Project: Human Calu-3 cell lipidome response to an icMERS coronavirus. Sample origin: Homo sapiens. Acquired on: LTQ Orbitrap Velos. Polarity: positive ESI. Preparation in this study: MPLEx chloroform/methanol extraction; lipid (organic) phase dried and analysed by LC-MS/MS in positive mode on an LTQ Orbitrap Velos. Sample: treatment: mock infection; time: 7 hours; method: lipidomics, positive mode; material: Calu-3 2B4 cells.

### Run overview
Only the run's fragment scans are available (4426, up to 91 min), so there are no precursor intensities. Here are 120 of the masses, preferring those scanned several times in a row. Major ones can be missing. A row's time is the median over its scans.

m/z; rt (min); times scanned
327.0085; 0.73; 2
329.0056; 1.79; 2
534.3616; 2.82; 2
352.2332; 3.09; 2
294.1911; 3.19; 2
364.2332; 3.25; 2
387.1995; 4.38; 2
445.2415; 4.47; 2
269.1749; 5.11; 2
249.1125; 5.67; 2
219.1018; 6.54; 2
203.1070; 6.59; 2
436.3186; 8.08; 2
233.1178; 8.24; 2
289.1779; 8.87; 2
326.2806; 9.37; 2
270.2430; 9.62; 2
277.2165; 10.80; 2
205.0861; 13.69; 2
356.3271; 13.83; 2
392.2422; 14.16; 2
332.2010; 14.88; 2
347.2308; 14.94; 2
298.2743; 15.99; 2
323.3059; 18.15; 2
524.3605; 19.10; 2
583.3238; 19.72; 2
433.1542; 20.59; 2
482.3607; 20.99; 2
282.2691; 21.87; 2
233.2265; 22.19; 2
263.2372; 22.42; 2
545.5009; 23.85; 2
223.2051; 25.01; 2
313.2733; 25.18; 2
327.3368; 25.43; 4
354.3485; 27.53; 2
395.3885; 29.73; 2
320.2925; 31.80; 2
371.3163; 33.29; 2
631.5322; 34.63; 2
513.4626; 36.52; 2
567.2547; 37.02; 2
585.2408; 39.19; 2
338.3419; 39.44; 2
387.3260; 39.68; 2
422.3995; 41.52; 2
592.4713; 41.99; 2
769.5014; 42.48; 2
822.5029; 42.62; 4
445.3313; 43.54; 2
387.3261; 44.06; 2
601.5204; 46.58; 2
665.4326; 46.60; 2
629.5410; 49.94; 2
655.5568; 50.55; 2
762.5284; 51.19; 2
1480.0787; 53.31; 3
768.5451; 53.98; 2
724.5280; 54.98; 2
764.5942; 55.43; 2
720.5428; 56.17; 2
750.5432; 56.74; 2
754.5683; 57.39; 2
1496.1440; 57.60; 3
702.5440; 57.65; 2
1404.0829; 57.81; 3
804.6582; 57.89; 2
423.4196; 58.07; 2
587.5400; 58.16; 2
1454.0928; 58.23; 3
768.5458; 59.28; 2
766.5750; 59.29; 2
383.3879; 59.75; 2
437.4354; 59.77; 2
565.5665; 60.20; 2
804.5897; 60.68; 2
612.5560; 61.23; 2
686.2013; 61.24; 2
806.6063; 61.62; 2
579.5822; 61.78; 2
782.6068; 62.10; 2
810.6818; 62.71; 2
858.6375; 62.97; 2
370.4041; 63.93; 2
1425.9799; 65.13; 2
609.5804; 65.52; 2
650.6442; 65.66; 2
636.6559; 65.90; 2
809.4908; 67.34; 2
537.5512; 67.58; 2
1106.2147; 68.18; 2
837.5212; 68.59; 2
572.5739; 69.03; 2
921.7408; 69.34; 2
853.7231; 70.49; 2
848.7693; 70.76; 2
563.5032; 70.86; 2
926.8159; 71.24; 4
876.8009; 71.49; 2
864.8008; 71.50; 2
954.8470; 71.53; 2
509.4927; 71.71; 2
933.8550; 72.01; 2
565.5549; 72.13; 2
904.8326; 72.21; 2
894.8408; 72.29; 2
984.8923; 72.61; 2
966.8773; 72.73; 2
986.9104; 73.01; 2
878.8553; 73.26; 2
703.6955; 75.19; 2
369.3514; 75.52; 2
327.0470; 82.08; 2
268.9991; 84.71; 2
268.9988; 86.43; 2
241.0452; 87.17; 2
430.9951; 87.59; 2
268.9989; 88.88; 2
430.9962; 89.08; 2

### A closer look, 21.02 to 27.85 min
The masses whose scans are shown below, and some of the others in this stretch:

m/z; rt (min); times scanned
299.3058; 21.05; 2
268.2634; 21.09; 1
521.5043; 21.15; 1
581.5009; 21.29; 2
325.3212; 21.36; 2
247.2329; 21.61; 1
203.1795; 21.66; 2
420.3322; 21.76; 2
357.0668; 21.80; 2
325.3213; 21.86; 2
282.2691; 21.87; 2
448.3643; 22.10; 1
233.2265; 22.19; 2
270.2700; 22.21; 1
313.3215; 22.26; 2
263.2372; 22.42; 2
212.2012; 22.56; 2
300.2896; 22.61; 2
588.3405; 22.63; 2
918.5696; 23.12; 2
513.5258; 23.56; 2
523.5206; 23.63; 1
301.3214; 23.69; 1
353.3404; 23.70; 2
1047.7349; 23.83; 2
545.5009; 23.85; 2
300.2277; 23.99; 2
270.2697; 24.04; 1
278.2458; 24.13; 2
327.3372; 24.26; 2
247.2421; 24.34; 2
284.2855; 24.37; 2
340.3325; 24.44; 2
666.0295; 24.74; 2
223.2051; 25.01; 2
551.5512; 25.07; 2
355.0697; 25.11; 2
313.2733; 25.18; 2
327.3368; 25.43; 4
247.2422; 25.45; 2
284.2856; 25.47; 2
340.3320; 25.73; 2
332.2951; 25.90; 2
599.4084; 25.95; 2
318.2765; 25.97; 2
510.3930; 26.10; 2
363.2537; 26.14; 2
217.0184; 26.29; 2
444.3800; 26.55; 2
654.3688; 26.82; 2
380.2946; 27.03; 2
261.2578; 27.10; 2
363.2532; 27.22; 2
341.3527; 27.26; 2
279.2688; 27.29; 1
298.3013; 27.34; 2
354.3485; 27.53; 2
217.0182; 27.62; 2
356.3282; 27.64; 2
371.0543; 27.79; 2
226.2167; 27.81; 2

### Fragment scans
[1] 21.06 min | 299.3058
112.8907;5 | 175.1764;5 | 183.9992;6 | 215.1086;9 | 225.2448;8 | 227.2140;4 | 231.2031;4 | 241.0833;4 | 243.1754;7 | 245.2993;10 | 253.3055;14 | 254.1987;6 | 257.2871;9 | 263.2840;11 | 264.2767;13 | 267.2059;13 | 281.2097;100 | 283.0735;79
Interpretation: Ion formula probably C18H39N2O+. A better scan would help confirm this. Much of the strong signal is not assigned to this ion.

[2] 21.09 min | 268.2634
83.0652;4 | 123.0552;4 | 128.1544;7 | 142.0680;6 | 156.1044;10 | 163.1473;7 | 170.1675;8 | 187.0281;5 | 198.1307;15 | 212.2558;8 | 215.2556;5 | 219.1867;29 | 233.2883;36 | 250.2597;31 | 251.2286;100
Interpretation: Ion formula probably C17H34NO+. A better scan would help confirm this. Much of the strong signal is not assigned to this ion.

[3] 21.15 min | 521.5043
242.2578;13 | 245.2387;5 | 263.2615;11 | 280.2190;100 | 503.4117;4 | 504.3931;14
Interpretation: Tentative formulas, best first: C33H65N2O2+, score 0.19.

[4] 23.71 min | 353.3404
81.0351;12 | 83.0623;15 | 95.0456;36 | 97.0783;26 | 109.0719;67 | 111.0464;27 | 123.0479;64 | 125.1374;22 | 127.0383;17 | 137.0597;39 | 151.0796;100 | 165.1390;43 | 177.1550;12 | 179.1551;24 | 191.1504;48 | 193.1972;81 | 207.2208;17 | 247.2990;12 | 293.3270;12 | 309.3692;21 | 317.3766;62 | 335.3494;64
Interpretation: Ion formula C23H45O2+; adduct and structure open. A better scan would help confirm this. Much of the strong signal is not assigned to this ion.

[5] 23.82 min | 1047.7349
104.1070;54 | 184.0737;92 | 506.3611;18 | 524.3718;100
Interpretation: Ion formula C52H109N2O14P2+; adduct and structure open. Class: Glycerophospholipids.
Fragment ions: 104.1070 = C5H14NO+; 184.0737 = C5H15NO4P+; 506.3611 = C26H53NO6P+

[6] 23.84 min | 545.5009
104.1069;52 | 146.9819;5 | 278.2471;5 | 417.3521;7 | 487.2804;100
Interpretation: Ion formula probably C33H66N2NaO2+. This ion alone may not settle the call. Much of the strong signal is not assigned to this ion.

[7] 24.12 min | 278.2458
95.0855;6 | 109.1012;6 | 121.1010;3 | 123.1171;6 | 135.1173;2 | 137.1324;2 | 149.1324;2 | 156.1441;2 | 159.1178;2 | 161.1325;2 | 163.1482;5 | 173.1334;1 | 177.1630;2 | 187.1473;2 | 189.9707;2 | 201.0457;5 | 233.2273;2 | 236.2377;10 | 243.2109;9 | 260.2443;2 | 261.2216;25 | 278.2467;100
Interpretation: Ion formula probably C16H33NNaO+. This ion alone may not settle the call.

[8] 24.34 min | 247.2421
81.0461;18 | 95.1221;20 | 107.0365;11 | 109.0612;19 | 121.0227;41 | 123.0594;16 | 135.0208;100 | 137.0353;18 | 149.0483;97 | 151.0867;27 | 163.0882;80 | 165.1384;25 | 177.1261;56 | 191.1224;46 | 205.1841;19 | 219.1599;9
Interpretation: Ion formula C18H31+; adduct and structure open. A better scan would help confirm this. Much of the strong signal is not assigned to this ion.

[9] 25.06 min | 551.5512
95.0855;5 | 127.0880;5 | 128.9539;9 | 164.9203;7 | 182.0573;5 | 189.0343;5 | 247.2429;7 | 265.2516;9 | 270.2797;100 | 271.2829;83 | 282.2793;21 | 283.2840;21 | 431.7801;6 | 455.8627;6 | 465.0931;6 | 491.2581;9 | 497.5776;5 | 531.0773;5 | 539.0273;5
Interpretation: Ion formula probably C35H71N2O2+.
Structure candidates for C35H70N2O2 [M+H]+, most likely first: N-[(heptadecanoylamino)methyl]heptadecanamide, CCCCCCCCCCCCCCCCC(=O)NCNC(=O)CCCCCCCCCCCCCCCC: 50%; none of these: 50%
Fragment ions: 95.0855 = C7H11+; 247.2429 = C18H31+; 270.2797 = C17H36NO+; 282.2793 = C18H36NO+

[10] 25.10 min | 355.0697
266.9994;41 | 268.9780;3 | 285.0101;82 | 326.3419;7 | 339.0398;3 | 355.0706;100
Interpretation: Likely siloxane background ion.

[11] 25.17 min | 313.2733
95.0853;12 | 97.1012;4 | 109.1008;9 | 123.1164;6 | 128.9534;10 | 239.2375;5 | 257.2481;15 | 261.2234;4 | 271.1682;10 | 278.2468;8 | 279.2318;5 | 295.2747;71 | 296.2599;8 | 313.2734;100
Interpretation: Ion formula C19H37O3+; adduct and structure open. A better scan would help confirm this.

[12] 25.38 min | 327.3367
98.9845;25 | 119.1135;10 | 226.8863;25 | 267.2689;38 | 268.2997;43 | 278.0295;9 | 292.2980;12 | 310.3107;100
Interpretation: Ion C20H43N2O+, likely [M+H]+ of C20H42N2O; structure open.
Structure candidates for C20H42N2O [M+H]+, most likely first: N-(2-aminoethyl)octadecanamide, CCCCCCCCCCCCCCCCCC(=O)NCCN: 16%; CCCCCCCCCCCCCNCCCCCNC(C)=O: 4%; none of these: 80%
Fragment ions: 267.2689 = C18H35O+ (loss of C2H8N2); 268.2997 = C18H38N+ (loss of C2H5NO); 310.3107 = C20H40NO+ (loss of NH3)

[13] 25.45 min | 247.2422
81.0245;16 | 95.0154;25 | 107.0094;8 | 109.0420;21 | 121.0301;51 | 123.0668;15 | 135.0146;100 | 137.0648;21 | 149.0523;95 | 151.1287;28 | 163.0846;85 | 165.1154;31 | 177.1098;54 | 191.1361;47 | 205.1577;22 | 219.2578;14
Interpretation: Ion formula C18H31+; adduct and structure open. A better scan would help confirm this. Much of the strong signal is not assigned to this ion.

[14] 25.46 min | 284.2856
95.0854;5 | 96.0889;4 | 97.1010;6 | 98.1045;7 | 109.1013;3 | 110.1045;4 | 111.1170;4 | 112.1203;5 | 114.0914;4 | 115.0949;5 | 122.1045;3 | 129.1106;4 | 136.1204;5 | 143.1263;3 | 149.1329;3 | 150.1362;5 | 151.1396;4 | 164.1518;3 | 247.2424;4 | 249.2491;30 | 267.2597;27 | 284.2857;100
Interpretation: Losses from the precursor: NH3 to 267.2597, H2O + NH3 to 249.2491.

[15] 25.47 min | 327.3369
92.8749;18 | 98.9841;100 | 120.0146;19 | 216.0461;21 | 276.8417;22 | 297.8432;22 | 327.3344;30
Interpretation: Ion formula C20H43N2O+; adduct and structure open. A better scan would help confirm this.

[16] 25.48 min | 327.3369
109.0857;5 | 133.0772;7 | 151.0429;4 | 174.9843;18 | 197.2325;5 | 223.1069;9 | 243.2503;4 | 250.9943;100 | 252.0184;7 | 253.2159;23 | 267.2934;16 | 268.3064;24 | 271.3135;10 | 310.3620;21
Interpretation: Ion formula C20H43N2O+; adduct and structure open. A better scan would help confirm this. Much of the strong signal is not assigned to this ion.

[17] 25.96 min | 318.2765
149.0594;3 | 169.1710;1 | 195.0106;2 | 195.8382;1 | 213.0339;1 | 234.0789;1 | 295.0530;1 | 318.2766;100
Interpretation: Ion formula probably C19H37NNaO+. This ion alone may not settle the call.

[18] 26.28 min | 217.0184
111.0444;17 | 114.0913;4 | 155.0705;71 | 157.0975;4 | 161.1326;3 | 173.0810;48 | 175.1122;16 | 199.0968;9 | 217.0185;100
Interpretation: Small ions: 111.0444 C6H7O2+.

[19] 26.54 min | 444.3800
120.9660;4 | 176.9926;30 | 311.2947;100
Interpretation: Tentative formulas, best first: C24H50N3O4+, score 0.20.

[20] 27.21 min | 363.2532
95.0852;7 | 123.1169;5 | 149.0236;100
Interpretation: [M+H]+ of C22H34O4; a weak lead is Diheptyl phthalate, CCCCCCCOC(=O)c1ccccc1C(=O)OCCCCCCC or something close to it. Class: Benzene and substituted derivatives. A better scan would help confirm this.
Structure candidates for C22H34O4 [M+H]+, most likely first: Diheptyl phthalate, CCCCCCCOC(=O)c1ccccc1C(=O)OCCCCCCC: 24%; Diisoheptyl phthalate, CC(C)CCCCOC(=O)c1ccccc1C(=O)OCCCCC(C)C: 5%; none of these: 71%
Fragment ions: 95.0852 = C7H11+; 123.1169 = C9H15+; 149.0236 = C8H5O3+

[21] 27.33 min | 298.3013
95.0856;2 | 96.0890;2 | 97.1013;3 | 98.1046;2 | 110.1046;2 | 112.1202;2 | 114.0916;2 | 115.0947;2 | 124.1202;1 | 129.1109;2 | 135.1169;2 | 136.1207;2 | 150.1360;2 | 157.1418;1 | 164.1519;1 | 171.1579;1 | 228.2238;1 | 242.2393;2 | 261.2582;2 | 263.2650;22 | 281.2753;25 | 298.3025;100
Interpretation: Losses from the precursor: NH3 to 281.2753, H2O + NH3 to 263.2650. Small ions: 97.1013 C7H13+, 95.0856 C7H11+.

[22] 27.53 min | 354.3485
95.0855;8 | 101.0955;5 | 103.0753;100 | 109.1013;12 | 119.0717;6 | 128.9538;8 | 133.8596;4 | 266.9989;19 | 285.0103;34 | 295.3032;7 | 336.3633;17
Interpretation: Small ions: 109.1013 C8H13+, 103.0753 C5H11O2+, 95.0855 C7H11+.

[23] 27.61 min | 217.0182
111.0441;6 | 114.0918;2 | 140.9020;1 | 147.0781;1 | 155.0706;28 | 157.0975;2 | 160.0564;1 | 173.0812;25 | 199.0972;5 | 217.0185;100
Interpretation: Small ions: 111.0441 C6H7O2+.

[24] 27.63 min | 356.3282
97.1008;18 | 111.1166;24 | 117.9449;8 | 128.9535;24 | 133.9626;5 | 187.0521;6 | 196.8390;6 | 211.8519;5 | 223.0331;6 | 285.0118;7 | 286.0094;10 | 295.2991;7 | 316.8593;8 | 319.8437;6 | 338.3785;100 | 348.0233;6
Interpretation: Small ions: 111.1166 C8H15+, 97.1008 C7H13+.

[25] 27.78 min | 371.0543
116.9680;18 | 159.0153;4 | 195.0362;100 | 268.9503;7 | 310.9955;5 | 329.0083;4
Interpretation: Likely metal adduct ion. A better scan would help confirm this.

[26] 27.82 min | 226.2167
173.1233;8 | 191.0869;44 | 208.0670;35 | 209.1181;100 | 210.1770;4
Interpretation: Ion formula C14H28NO+; adduct and structure open. A better scan would help confirm this. Much of the strong signal is not assigned to this ion.

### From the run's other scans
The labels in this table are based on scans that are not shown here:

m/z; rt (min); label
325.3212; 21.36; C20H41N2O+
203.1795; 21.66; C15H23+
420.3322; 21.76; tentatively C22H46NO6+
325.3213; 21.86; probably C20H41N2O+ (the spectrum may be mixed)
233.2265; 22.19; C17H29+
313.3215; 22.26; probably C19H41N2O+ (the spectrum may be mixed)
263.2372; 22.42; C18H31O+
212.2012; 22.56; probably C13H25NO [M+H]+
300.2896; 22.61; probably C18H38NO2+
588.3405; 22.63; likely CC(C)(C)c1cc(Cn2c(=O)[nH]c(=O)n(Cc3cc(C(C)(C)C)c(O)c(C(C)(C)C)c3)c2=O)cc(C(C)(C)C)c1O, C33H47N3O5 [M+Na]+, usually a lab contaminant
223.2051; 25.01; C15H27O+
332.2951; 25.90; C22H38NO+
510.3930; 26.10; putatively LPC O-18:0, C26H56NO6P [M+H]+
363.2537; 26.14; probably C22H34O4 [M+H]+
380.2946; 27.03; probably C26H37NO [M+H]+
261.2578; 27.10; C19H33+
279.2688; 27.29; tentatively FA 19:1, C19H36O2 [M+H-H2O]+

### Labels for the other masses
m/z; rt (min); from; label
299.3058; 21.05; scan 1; tentatively C18H39N2O+ (the spectrum may be mixed)
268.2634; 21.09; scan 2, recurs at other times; tentatively C17H34NO+ (the spectrum may be mixed) (perhaps background, or a peak's tail)
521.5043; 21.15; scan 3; no label
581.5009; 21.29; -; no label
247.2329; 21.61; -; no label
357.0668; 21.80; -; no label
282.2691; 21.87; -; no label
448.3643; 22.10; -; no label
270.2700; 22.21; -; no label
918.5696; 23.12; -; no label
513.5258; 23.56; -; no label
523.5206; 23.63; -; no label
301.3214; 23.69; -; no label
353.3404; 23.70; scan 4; probably C23H45O2+ (the spectrum may be mixed)
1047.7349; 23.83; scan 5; C52H109N2O14P2+
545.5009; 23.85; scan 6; tentatively C33H66N2NaO2+ (the spectrum may be mixed)
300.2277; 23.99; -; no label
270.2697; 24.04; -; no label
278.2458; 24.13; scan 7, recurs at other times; tentatively C16H33NNaO+ (perhaps background, or a peak's tail)
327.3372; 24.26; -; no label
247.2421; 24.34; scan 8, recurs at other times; probably C18H31+ (the spectrum may be mixed) (perhaps background, or a peak's tail)
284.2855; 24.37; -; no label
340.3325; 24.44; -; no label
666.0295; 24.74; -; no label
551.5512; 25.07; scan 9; tentatively C35H71N2O2+
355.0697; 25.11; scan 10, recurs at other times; probably a siloxane background ion (perhaps background, or a peak's tail)
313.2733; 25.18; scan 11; probably C19H37O3+
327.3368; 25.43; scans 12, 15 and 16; probably C20H42N2O [M+H]+
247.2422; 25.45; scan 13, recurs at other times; probably C18H31+ (the spectrum may be mixed) (perhaps background, or a peak's tail)
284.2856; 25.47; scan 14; no label
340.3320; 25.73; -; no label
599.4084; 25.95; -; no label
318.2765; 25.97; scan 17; tentatively C19H37NNaO+
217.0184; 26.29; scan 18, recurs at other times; no label (perhaps background, or a peak's tail)
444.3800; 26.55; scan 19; no label
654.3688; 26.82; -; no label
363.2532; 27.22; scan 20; tentatively Diheptyl phthalate or an isomer, C22H34O4 [M+H]+, usually a lab contaminant
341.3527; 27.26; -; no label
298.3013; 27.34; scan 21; no label
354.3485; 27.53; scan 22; no label
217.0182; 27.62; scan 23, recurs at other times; no label (perhaps background, or a peak's tail)
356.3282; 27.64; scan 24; no label
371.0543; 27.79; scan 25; probably a metal adduct ion
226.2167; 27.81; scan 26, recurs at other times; probably C14H28NO+ (the spectrum may be mixed) (perhaps background, or a peak's tail)